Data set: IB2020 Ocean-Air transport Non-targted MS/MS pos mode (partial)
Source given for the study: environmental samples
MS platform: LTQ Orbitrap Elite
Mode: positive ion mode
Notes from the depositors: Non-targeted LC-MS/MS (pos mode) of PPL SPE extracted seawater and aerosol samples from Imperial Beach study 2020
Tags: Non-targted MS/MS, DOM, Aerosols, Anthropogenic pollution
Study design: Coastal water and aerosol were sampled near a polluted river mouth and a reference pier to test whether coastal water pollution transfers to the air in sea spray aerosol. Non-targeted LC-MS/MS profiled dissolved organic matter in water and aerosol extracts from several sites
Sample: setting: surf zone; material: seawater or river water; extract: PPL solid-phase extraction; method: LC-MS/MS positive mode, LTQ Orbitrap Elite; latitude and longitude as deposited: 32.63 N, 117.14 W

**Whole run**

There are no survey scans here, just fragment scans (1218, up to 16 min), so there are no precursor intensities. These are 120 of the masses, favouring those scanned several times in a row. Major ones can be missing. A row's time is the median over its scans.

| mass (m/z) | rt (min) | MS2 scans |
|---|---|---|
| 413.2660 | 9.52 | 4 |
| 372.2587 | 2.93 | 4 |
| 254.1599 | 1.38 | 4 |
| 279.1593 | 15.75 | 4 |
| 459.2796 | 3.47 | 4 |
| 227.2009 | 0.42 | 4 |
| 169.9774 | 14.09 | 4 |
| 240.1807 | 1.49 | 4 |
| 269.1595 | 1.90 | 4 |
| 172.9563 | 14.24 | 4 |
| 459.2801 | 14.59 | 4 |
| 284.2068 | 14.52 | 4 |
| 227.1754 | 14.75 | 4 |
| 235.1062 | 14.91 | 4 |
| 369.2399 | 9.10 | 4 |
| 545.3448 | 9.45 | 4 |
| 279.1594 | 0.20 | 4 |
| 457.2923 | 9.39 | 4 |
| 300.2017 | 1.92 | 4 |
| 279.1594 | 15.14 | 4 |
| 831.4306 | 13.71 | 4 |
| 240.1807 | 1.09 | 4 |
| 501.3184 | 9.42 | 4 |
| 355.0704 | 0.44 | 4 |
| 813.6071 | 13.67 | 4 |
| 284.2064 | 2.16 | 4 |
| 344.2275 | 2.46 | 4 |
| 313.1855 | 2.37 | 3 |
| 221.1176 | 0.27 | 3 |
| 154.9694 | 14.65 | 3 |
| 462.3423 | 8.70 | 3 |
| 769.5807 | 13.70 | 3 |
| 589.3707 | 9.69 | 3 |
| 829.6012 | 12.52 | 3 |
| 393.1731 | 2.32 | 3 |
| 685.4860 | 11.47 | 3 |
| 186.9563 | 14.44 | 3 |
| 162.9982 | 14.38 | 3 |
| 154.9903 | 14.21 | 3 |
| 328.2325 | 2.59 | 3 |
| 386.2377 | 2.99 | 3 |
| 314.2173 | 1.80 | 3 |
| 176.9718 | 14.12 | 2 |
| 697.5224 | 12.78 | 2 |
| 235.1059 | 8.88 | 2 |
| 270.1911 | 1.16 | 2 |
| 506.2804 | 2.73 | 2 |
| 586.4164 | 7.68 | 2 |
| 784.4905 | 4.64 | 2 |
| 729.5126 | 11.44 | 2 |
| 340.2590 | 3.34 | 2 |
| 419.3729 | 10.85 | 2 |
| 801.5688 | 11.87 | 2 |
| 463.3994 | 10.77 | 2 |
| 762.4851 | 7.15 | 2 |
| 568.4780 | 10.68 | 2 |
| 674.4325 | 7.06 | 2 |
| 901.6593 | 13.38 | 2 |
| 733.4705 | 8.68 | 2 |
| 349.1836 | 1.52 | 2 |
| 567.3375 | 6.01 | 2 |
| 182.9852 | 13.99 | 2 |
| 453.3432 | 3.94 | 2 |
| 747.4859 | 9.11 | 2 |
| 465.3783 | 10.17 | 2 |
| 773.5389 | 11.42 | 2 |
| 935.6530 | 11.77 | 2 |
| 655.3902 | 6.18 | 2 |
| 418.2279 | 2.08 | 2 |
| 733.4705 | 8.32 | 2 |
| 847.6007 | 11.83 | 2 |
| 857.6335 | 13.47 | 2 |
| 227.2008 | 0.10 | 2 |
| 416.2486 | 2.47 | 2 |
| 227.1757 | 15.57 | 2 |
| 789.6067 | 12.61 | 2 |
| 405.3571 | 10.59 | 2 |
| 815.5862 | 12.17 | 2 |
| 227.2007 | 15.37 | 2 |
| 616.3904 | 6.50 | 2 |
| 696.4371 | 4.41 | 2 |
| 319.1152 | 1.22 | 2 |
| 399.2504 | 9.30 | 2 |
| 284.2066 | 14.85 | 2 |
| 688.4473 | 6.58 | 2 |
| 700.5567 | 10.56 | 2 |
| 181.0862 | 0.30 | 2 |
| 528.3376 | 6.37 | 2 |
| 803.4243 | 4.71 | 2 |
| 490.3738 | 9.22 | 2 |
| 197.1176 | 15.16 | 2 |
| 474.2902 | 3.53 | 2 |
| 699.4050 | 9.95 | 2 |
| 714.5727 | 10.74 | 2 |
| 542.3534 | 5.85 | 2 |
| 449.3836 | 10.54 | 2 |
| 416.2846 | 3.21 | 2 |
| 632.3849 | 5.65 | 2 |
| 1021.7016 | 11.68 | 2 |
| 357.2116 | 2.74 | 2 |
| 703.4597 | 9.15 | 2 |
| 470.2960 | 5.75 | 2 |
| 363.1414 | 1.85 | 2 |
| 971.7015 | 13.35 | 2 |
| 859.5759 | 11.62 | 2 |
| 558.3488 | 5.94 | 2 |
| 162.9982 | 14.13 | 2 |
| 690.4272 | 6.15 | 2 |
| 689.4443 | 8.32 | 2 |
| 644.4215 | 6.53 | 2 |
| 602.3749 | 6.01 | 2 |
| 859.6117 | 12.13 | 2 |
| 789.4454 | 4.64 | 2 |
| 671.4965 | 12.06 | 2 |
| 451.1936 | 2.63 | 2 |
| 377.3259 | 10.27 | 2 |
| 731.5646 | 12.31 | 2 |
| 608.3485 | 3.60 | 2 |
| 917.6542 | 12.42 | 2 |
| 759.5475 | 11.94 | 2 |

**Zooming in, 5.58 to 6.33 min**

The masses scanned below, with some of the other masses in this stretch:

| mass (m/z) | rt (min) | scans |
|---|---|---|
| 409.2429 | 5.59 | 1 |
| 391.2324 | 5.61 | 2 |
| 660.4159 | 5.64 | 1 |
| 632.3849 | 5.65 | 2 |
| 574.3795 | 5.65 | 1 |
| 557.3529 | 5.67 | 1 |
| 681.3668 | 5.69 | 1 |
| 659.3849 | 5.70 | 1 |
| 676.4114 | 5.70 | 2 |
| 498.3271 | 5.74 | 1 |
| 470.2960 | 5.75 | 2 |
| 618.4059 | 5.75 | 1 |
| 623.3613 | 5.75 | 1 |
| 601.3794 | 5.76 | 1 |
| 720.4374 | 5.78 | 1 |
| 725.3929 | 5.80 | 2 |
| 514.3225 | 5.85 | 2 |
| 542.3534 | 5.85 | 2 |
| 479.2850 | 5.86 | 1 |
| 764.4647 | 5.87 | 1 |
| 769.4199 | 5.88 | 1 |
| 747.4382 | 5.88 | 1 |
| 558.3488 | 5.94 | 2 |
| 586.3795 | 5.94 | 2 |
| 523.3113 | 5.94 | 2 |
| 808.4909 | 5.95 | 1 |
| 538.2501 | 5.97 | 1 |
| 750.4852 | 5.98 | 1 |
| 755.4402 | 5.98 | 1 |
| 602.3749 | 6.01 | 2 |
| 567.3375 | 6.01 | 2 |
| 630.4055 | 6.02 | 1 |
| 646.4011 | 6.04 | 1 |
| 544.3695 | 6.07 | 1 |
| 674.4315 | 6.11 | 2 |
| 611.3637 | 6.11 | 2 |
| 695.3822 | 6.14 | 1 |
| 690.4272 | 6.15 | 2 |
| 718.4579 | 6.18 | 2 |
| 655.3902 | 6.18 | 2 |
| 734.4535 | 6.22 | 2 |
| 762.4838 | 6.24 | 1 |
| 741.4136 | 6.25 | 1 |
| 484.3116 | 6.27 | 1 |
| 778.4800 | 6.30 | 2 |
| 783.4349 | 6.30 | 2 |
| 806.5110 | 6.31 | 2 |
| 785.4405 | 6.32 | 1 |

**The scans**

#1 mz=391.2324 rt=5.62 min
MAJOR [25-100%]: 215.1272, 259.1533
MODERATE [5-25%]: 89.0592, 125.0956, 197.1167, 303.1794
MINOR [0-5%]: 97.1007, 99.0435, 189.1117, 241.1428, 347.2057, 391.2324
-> Likely formula C19H34O8 ([M+H]+, ion C19H35O8+). Estimated probability 0.80.
Annotated peaks: 391.2324 C19H35O8+ (precursor); 303.1794 C15H27O6+; 259.1533 C13H23O5+; 215.1272 C11H19O4+; 197.1167 C11H17O3+; 125.0956 C8H13O+; 89.0592 C4H9O2+
Chance of each structure for C19H34O8 [M+H]+: 19% O=C1CCCCCCCC(=O)OCCOCCOCCOCCOCCO1 (in silico); 81% not listed

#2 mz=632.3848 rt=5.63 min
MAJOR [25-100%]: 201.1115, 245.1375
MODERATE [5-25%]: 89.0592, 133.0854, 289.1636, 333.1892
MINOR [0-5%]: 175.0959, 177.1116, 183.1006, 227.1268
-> Likely formula C28H54O14 ([M+NH4]+, ion C28H58NO14+). Estimated probability 0.98.
Annotated peaks: 333.1892 C16H29O7+; 289.1636 C14H25O6+; 245.1375 C12H21O5+; 201.1115 C10H17O4+; 89.0592 C4H9O2+
Chance of each structure for C28H54O14 [M+NH4]+: 13% O=C(CCCCCCC(=O)OCCOCCOCCOCCOCCO)OCCOCCOCCOCCOCCO (in silico); 6% O=C(O)CCCCCCC(=O)OCCOCCOCCOCCOCCOCCOCCOCCOCCOCCO (in silico); 81% not listed

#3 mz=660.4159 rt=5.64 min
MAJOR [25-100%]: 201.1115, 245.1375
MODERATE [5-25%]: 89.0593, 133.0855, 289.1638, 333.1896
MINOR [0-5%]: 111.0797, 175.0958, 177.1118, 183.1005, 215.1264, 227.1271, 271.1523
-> Likely formula C30H58O14 ([M+NH4]+, ion C30H62NO14+). Estimated probability 0.96.
Annotated peaks: 333.1896 C16H29O7+; 289.1638 C14H25O6+; 245.1375 C12H21O5+; 201.1115 C10H17O4+; 89.0593 C4H9O2+

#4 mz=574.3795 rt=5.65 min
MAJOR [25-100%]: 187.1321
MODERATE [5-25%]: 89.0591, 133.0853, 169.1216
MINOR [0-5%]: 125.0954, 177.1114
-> Likely formula C26H52O12 ([M+NH4]+, ion C26H56NO12+). Estimated probability 0.99.
Annotated peaks: 187.1321 C10H19O3+; 169.1216 C10H17O2+; 89.0591 C4H9O2+
Chance of each structure for C26H52O12 [M+NH4]+: 16% O=C(CCCCCCCO)OCCOCCOCCOCCOCCOCCOCCOCCOCCO (in silico); 3% CCCCCC(O)CC(=O)OCCOCCOCCOCCOCCOCCOCCOCCOCCO (in silico); 81% not listed

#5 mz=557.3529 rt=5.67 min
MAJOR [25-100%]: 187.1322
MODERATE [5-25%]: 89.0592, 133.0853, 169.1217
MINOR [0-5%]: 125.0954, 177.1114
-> Comes out with scan 4, and together they fit one molecule, C26H52O12, as [M+NH4]+ there and [M+H]+ here. So this ion is probably C26H53O12+.
Annotated peaks: 187.1322 C10H19O3+; 169.1217 C10H17O2+; 125.0954 C8H13O+; 89.0592 C4H9O2+

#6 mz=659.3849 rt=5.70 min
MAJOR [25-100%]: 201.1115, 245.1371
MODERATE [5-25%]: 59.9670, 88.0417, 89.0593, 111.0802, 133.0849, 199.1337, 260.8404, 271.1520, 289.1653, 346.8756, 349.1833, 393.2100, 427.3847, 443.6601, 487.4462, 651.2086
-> Likely formula C30H58O15 ([M+H]+, ion C30H59O15+). A better scan would help confirm this. Estimated probability 0.83.
Annotated peaks: 393.2100 C18H33O9+; 349.1833 C16H29O8+; 271.1520 C14H23O5+; 245.1371 C12H21O5+; 201.1115 C10H17O4+; 111.0802 C7H11O+; 89.0593 C4H9O2+
Chance of each structure for C30H58O15 [M+H]+: 6% O=C(O)CCCCCCC(=O)OCCOCCOCCOCCOCCOCCOCCOCCOCCOCCOCCO (in silico); 4% O=C(CCCCCCC(=O)OCCOCCOCCOCCOCCOCCO)OCCOCCOCCOCCOCCO (in silico); 90% not listed

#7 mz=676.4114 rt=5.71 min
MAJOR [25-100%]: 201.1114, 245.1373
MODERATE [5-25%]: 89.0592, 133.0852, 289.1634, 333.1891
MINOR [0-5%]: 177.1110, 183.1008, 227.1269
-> Comes out with scan 6, and the two masses fit one molecule, C30H58O15, as [M+H]+ there and [M+NH4]+ here. So this ion is probably C30H62NO15+.
Annotated peaks: 333.1891 C16H29O7+; 289.1634 C14H25O6+; 245.1373 C12H21O5+; 201.1114 C10H17O4+; 183.1008 C10H15O3+; 89.0592 C4H9O2+
Chance of each structure for C30H58O15 [M+NH4]+: 7% O=C(O)CCCCCCC(=O)OCCOCCOCCOCCOCCOCCOCCOCCOCCOCCOCCO (in silico); 4% O=C(CCCCCCC(=O)OCCOCCOCCOCCOCCOCCO)OCCOCCOCCOCCOCCO (in silico); 89% not listed

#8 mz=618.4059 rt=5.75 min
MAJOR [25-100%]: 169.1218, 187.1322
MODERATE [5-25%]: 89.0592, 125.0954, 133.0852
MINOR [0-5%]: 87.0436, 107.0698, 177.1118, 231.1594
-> Likely formula C28H56O13 ([M+NH4]+, ion C28H60NO13+). Estimated probability 0.99. Class: Fatty Acyls.
Annotated peaks: 187.1322 C10H19O3+; 177.1118 C8H17O4+; 169.1218 C10H17O2+; 125.0954 C8H13O+; 89.0592 C4H9O2+
Chance of each structure for C28H56O13 [M+NH4]+: 16% O=C(CCCCCCCO)OCCOCCOCCOCCOCCOCCOCCOCCOCCOCCO (in silico); 4% CCCCCC(O)CC(=O)OCCOCCOCCOCCOCCOCCOCCOCCOCCOCCO (in silico); 80% not listed

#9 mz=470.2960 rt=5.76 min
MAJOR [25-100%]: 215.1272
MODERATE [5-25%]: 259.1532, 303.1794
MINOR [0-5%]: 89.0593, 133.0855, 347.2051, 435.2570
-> Likely formula C21H40O10 ([M+NH4]+, ion C21H44NO10+). Estimated probability 0.98.
Annotated peaks: 215.1272 C11H19O4+
Chance of each structure for C21H40O10 [M+NH4]+: 21% O=C(O)CCCCCCCC(=O)OCCOCCOCCOCCOCCOCCO (in silico); 79% not listed

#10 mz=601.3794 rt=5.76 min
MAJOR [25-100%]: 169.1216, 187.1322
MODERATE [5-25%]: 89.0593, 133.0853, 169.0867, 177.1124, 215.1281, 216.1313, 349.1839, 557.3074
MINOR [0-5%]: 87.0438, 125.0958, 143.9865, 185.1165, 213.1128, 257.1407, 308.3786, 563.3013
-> Appears at about the same time as scan 8, and together they fit one molecule, C28H56O13, as [M+NH4]+ there and [M+H]+ here. The ion is then C28H57O13+.
Annotated peaks: 187.1322 C10H19O3+; 169.1216 C10H17O2+; 125.0958 C8H13O+; 89.0593 C4H9O2+

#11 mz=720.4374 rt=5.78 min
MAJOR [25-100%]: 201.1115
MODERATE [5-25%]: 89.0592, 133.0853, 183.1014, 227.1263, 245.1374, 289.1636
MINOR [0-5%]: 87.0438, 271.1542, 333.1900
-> Likely formula C32H62O16 ([M+NH4]+, ion C32H66NO16+). Estimated probability 0.91.
Annotated peaks: 333.1900 C16H29O7+; 289.1636 C14H25O6+; 245.1374 C12H21O5+; 227.1263 C12H19O4+; 201.1115 C10H17O4+; 183.1014 C10H15O3+; 89.0592 C4H9O2+
Chance of each structure for C32H62O16 [M+NH4]+: 8% O=C(CCCCCCC(=O)OCCOCCOCCOCCOCCOCCO)OCCOCCOCCOCCOCCOCCO (in silico); 8% O=C(O)CCCCCCC(=O)OCCOCCOCCOCCOCCOCCOCCOCCOCCOCCOCCOCCO (in silico); 84% not listed

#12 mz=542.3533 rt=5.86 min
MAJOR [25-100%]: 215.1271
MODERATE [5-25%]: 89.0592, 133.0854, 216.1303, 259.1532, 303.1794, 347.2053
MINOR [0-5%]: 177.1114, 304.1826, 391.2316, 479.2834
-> Likely formula C25H48O11 ([M+NH4]+, ion C25H52NO11+). Estimated probability 0.94.
Annotated peaks: 259.1532 C13H23O5+; 215.1271 C11H19O4+; 89.0592 C4H9O2+

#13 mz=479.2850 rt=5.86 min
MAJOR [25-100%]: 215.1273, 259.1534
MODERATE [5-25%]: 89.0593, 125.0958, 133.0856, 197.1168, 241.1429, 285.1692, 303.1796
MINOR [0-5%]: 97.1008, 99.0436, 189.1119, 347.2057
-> Likely formula C23H42O10 ([M+H]+, ion C23H43O10+). Estimated probability 0.89.
Annotated peaks: 303.1796 C15H27O6+; 285.1692 C15H25O5+; 259.1534 C13H23O5+; 241.1429 C13H21O4+; 215.1273 C11H19O4+; 197.1168 C11H17O3+; 125.0958 C8H13O+; 89.0593 C4H9O2+
Chance of each structure for C23H42O10 [M+H]+: 22% O=C1CCCCCCCC(=O)OCCOCCOCCOCCOCCOCCOCCO1 (in silico); 78% not listed

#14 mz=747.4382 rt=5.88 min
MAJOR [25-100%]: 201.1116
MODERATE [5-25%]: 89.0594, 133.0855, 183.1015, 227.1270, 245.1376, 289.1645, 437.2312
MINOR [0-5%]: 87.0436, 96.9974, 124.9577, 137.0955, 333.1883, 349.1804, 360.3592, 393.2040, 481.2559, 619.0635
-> Ion formula probably C34H67O17+. Estimated probability 0.58.
Annotated peaks: 289.1645 C14H25O6+; 245.1376 C12H21O5+; 227.1270 C12H19O4+; 201.1116 C10H17O4+; 183.1015 C10H15O3+; 89.0594 C4H9O2+
Chance of each structure for C34H66O17 [M+H]+: 13% O=C(O)CCCCCCC(=O)OCCOCCOCCOCCOCCOCCOCCOCCOCCOCCOCCOCCOCCO (in silico); 87% not listed

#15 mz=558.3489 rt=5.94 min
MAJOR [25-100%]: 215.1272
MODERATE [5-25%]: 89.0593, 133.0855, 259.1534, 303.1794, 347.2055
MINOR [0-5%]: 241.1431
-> Likely formula C25H48O12 ([M+NH4]+, ion C25H52NO12+). Estimated probability 0.99.
Annotated peaks: 303.1794 C15H27O6+; 259.1534 C13H23O5+; 215.1272 C11H19O4+; 89.0593 C4H9O2+
Chance of each structure for C25H48O12 [M+NH4]+: 13% O=C(O)CCCCCCCC(=O)OCCOCCOCCOCCOCCOCCOCCOCCO (in silico); 9% O=C(CCCCCCCC(=O)OCCOCCOCCOCCO)OCCOCCOCCOCCO (in silico); 78% not listed

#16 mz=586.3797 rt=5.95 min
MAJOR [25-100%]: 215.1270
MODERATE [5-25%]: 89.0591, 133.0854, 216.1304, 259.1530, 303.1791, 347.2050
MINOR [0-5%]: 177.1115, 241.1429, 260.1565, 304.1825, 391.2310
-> Likely formula C27H52O12 ([M+NH4]+, ion C27H56NO12+). Estimated probability 0.96.
Annotated peaks: 303.1791 C15H27O6+; 259.1530 C13H23O5+; 215.1270 C11H19O4+; 89.0591 C4H9O2+

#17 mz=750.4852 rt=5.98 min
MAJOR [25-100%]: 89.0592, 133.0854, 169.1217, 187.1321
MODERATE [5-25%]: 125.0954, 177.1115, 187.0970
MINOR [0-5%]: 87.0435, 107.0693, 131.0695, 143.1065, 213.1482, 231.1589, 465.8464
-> Ion formula probably C34H72NO16+. Estimated probability 0.58.
Annotated peaks: 187.1321 C10H19O3+; 177.1115 C8H17O4+; 169.1217 C10H17O2+; 125.0954 C8H13O+; 89.0592 C4H9O2+; 87.0435 C4H7O2+
Chance of each structure for C34H68O16 [M+NH4]+: 15% O=C(CCCCCCCO)OCCOCCOCCOCCOCCOCCOCCOCCOCCOCCOCCOCCOCCO (in silico); 85% not listed

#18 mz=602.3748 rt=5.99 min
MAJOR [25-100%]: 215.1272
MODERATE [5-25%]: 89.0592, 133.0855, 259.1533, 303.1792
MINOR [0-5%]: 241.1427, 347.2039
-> Likely formula C27H52O13 ([M+NH4]+, ion C27H56NO13+). Estimated probability 0.98.
Annotated peaks: 303.1792 C15H27O6+; 259.1533 C13H23O5+; 215.1272 C11H19O4+; 89.0592 C4H9O2+
Chance of each structure for C27H52O13 [M+NH4]+: 15% O=C(O)CCCCCCCC(=O)OCCOCCOCCOCCOCCOCCOCCOCCOCCO (in silico); 7% O=C(CCCCCCCC(=O)OCCOCCOCCOCCOCCO)OCCOCCOCCOCCO (in silico); 78% not listed

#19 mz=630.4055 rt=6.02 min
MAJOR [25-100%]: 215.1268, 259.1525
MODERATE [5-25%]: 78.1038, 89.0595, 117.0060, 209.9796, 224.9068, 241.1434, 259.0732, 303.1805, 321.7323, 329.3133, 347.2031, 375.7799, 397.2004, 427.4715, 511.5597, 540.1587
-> Likely formula C29H56O13 ([M+NH4]+, ion C29H60NO13+). Estimated probability 0.91.
Annotated peaks: 303.1805 C15H27O6+; 259.1525 C13H23O5+; 259.0732 C18H11O2+; 241.1434 C13H21O4+; 215.1268 C11H19O4+; 89.0595 C4H9O2+

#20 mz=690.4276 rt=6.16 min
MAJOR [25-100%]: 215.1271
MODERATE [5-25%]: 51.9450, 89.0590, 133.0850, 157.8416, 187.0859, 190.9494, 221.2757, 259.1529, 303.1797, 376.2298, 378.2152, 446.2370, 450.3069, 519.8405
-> Likely formula C31H60O15 ([M+NH4]+, ion C31H64NO15+). Estimated probability 0.94.
Annotated peaks: 376.2298 C18H34NO7+; 303.1797 C15H27O6+; 259.1529 C13H23O5+; 215.1271 C11H19O4+; 89.0590 C4H9O2+
Chance of each structure for C31H60O15 [M+NH4]+: 20% O=C(O)CCCCCCCC(=O)OCCOCCOCCOCCOCCOCCOCCOCCOCCOCCOCCO (in silico); 80% not listed

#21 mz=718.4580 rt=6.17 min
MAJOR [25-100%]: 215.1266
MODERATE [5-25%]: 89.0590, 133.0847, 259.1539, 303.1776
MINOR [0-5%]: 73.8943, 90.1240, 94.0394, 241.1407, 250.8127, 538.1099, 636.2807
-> Likely formula C33H64O15 ([M+NH4]+, ion C33H68NO15+). Estimated probability 0.92.
Annotated peaks: 303.1776 C15H27O6+; 259.1539 C13H23O5+; 215.1266 C11H19O4+; 89.0590 C4H9O2+

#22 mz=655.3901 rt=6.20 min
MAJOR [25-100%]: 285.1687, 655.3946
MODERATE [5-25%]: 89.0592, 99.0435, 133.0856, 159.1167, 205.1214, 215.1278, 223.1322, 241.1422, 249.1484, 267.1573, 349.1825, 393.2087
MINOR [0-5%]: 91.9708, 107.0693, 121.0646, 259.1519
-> Elutes with scan 20, and the two masses fit one molecule, C31H60O15, as [M+NH4]+ there and [M+H-H2O]+ here. Without that clue: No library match. Formula candidates: C31H59O14+ 0.75. Top candidate: [M+H]+ of C31H58O14. If C31H59O14+: assigned ions: 393.2087 C18H33O9+, 349.1825 C16H29O8+, 285.1687 C15H25O5+, 267.1573 C15H23O4+, 259.1519 C13H23O5+, 249.1484 C15H21O3+, 241.1422 C13H21O4+, 223.1322 C13H19O3+, 215.1278 C11H19O4+, 205.1214 C13H17O2+, 159.1167 C12H15+, 121.0646 C8H9O+, 107.0693 C4H11O3+, 99.0435 C5H7O2+, 89.0592 C4H9O2+.

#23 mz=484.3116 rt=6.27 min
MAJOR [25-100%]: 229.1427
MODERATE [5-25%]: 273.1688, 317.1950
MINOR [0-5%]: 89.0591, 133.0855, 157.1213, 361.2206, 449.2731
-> Likely formula C22H42O10 ([M+NH4]+, ion C22H46NO10+). Estimated probability 0.97.
Annotated peaks: 229.1427 C12H21O4+
Chance of each structure for C22H42O10 [M+NH4]+: 18% O=C(O)CCCCCCCCC(=O)OCCOCCOCCOCCOCCOCCO (in silico); 6% bis[2-[2-(2-hydroxyethoxy)ethoxy]ethyl] decanedioate, O=C(CCCCCCCCC(=O)OCCOCCOCCO)OCCOCCOCCO; 76% not listed

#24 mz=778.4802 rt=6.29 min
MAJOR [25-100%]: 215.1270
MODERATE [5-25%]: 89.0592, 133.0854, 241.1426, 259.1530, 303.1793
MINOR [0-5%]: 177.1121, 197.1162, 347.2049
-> Likely formula C35H68O17 ([M+NH4]+, ion C35H72NO17+). Estimated probability 0.99.
Annotated peaks: 303.1793 C15H27O6+; 259.1530 C13H23O5+; 241.1426 C13H21O4+; 215.1270 C11H19O4+; 89.0592 C4H9O2+
Chance of each structure for C35H68O17 [M+NH4]+: 22% O=C(O)CCCCCCCC(=O)OCCOCCOCCOCCOCCOCCOCCOCCOCCOCCOCCOCCOCCO (in silico); 78% not listed

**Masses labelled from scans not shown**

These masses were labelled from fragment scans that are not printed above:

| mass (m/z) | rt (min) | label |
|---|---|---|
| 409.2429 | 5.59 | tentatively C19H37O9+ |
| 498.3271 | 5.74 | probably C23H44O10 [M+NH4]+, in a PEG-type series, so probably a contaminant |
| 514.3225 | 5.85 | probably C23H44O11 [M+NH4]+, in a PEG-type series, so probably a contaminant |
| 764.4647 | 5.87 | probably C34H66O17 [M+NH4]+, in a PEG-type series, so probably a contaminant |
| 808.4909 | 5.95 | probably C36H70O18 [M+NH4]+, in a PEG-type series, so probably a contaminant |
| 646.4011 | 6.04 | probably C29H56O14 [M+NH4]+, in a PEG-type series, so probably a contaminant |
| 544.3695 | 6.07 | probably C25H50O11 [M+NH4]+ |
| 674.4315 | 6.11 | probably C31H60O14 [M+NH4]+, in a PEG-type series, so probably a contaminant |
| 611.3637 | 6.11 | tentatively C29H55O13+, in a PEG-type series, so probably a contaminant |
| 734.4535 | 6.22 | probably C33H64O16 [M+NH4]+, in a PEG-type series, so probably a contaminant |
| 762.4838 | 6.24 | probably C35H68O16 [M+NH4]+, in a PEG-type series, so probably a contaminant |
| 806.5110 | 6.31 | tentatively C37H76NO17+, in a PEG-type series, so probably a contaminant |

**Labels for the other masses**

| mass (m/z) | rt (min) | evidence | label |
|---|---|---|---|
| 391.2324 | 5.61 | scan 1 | probably C19H34O8 [M+H]+, in a PEG-type series, so probably a contaminant |
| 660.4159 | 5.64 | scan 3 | probably C30H58O14 [M+NH4]+ |
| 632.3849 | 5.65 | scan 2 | probably C28H54O14 [M+NH4]+, in a PEG-type series, so probably a contaminant |
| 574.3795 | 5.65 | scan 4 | probably C26H52O12 [M+NH4]+ |
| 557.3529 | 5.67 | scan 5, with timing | probably [M+H]+ of the molecule that gives 574.3795 (C26H52O12) |
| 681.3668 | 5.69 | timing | probably [M+Na]+ of the molecule that gives 659.3849 (C30H58O15) |
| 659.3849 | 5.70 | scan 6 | probably C30H58O15 [M+H]+ |
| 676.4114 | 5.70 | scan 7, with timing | probably [M+NH4]+ of the molecule that gives 659.3849 (C30H58O15) |
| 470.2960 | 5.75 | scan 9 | probably C21H40O10 [M+NH4]+, in a PEG-type series, so probably a contaminant |
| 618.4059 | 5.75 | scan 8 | probably C28H56O13 [M+NH4]+ |
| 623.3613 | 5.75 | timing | probably [M+Na]+ of the molecule that gives 618.4059 (C28H56O13) |
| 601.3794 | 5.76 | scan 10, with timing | probably [M+H]+ of the molecule that gives 618.4059 (C28H56O13) |
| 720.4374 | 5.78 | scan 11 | probably C32H62O16 [M+NH4]+, in a PEG-type series, so probably a contaminant |
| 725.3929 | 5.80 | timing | probably [M+Na]+ of the molecule that gives 720.4374 (C32H62O16), in a PEG-type series, so probably a contaminant |
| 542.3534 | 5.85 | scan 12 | probably C25H48O11 [M+NH4]+, in a PEG-type series, so probably a contaminant |
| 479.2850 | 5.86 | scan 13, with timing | probably [M+H-H2O]+ of the molecule that gives 514.3225 (C23H44O11), in a PEG-type series, so probably a contaminant |
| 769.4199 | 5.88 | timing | probably [M+Na]+ of the molecule that gives 764.4647 (C34H66O17), in a PEG-type series, so probably a contaminant |
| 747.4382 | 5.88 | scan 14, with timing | probably [M+H]+ of the molecule that gives 764.4647 (C34H66O17), in a PEG-type series, so probably a contaminant |
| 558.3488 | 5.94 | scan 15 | probably C25H48O12 [M+NH4]+, in a PEG-type series, so probably a contaminant |
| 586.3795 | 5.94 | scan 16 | probably C27H52O12 [M+NH4]+, in a PEG-type series, so probably a contaminant |
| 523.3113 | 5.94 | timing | probably [M+H-H2O]+ of the molecule that gives 558.3488 (C25H48O12), in a PEG-type series, so probably a contaminant |
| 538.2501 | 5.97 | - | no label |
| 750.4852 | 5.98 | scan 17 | tentatively C34H72NO16+ |
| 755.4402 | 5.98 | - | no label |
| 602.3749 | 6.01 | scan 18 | probably C27H52O13 [M+NH4]+, in a PEG-type series, so probably a contaminant |
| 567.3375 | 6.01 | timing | probably [M+H-H2O]+ of the molecule that gives 602.3749 (C27H52O13), in a PEG-type series, so probably a contaminant |
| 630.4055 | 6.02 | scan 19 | probably C29H56O13 [M+NH4]+, in a PEG-type series, so probably a contaminant |
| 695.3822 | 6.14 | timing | probably [M+Na]+ of the molecule that gives 690.4272 (C31H60O15), in a PEG-type series, so probably a contaminant |
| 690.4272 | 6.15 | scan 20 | probably C31H60O15 [M+NH4]+, in a PEG-type series, so probably a contaminant |
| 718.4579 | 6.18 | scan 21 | probably C33H64O15 [M+NH4]+, in a PEG-type series, so probably a contaminant |
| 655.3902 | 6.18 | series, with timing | probably [M+H-H2O]+ of the molecule that gives 690.4272 (C31H60O15), in a PEG-type series, so probably a contaminant |
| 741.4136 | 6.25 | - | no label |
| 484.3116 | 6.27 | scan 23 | probably C22H42O10 [M+NH4]+, in a PEG-type series, so probably a contaminant |
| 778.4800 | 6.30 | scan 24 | probably C35H68O17 [M+NH4]+, in a PEG-type series, so probably a contaminant |
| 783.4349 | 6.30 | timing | probably [M+Na]+ of the molecule that gives 778.4800 (C35H68O17), in a PEG-type series, so probably a contaminant |
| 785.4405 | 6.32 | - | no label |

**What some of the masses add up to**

- At 5.65 min, 2 masses probably come from one molecule, C26H52O12: 574.3795 [M+NH4]+ and 557.3529 [M+H]+.
- At 5.70 min, 3 masses probably come from one molecule, C30H58O15: 659.3849 [M+H]+, 681.3668 [M+Na]+ and 676.4114 [M+NH4]+.
- At 5.75 min, 3 masses probably come from one molecule, C28H56O13: 618.4059 [M+NH4]+, 601.3794 [M+H]+ and 623.3613 [M+Na]+.
- At 5.78 min, 2 masses probably come from one molecule, C32H62O16, in a PEG-type series, so probably a contaminant: 720.4374 [M+NH4]+ and 725.3929 [M+Na]+.
- At 5.85 min, 2 masses probably come from one molecule, C23H44O11, in a PEG-type series, so probably a contaminant: 514.3225 [M+NH4]+ and 479.2850 [M+H-H2O]+.
- At 5.87 min, 3 masses probably come from one molecule, C34H66O17, in a PEG-type series, so probably a contaminant: 764.4647 [M+NH4]+, 747.4382 [M+H]+ and 769.4199 [M+Na]+.
- At 5.94 min, 2 masses probably come from one molecule, C25H48O12, in a PEG-type series, so probably a contaminant: 558.3488 [M+NH4]+ and 523.3113 [M+H-H2O]+.
- At 6.01 min, 2 masses probably come from one molecule, C27H52O13, in a PEG-type series, so probably a contaminant: 602.3749 [M+NH4]+ and 567.3375 [M+H-H2O]+.
- At 6.15 min, 3 masses probably come from one molecule, C31H60O15, in a PEG-type series, so probably a contaminant: 690.4272 [M+NH4]+, 695.3822 [M+Na]+ and 655.3902 [M+H-H2O]+.
- At 6.30 min, 2 masses probably come from one molecule, C35H68O17, in a PEG-type series, so probably a contaminant: 778.4800 [M+NH4]+ and 783.4349 [M+Na]+.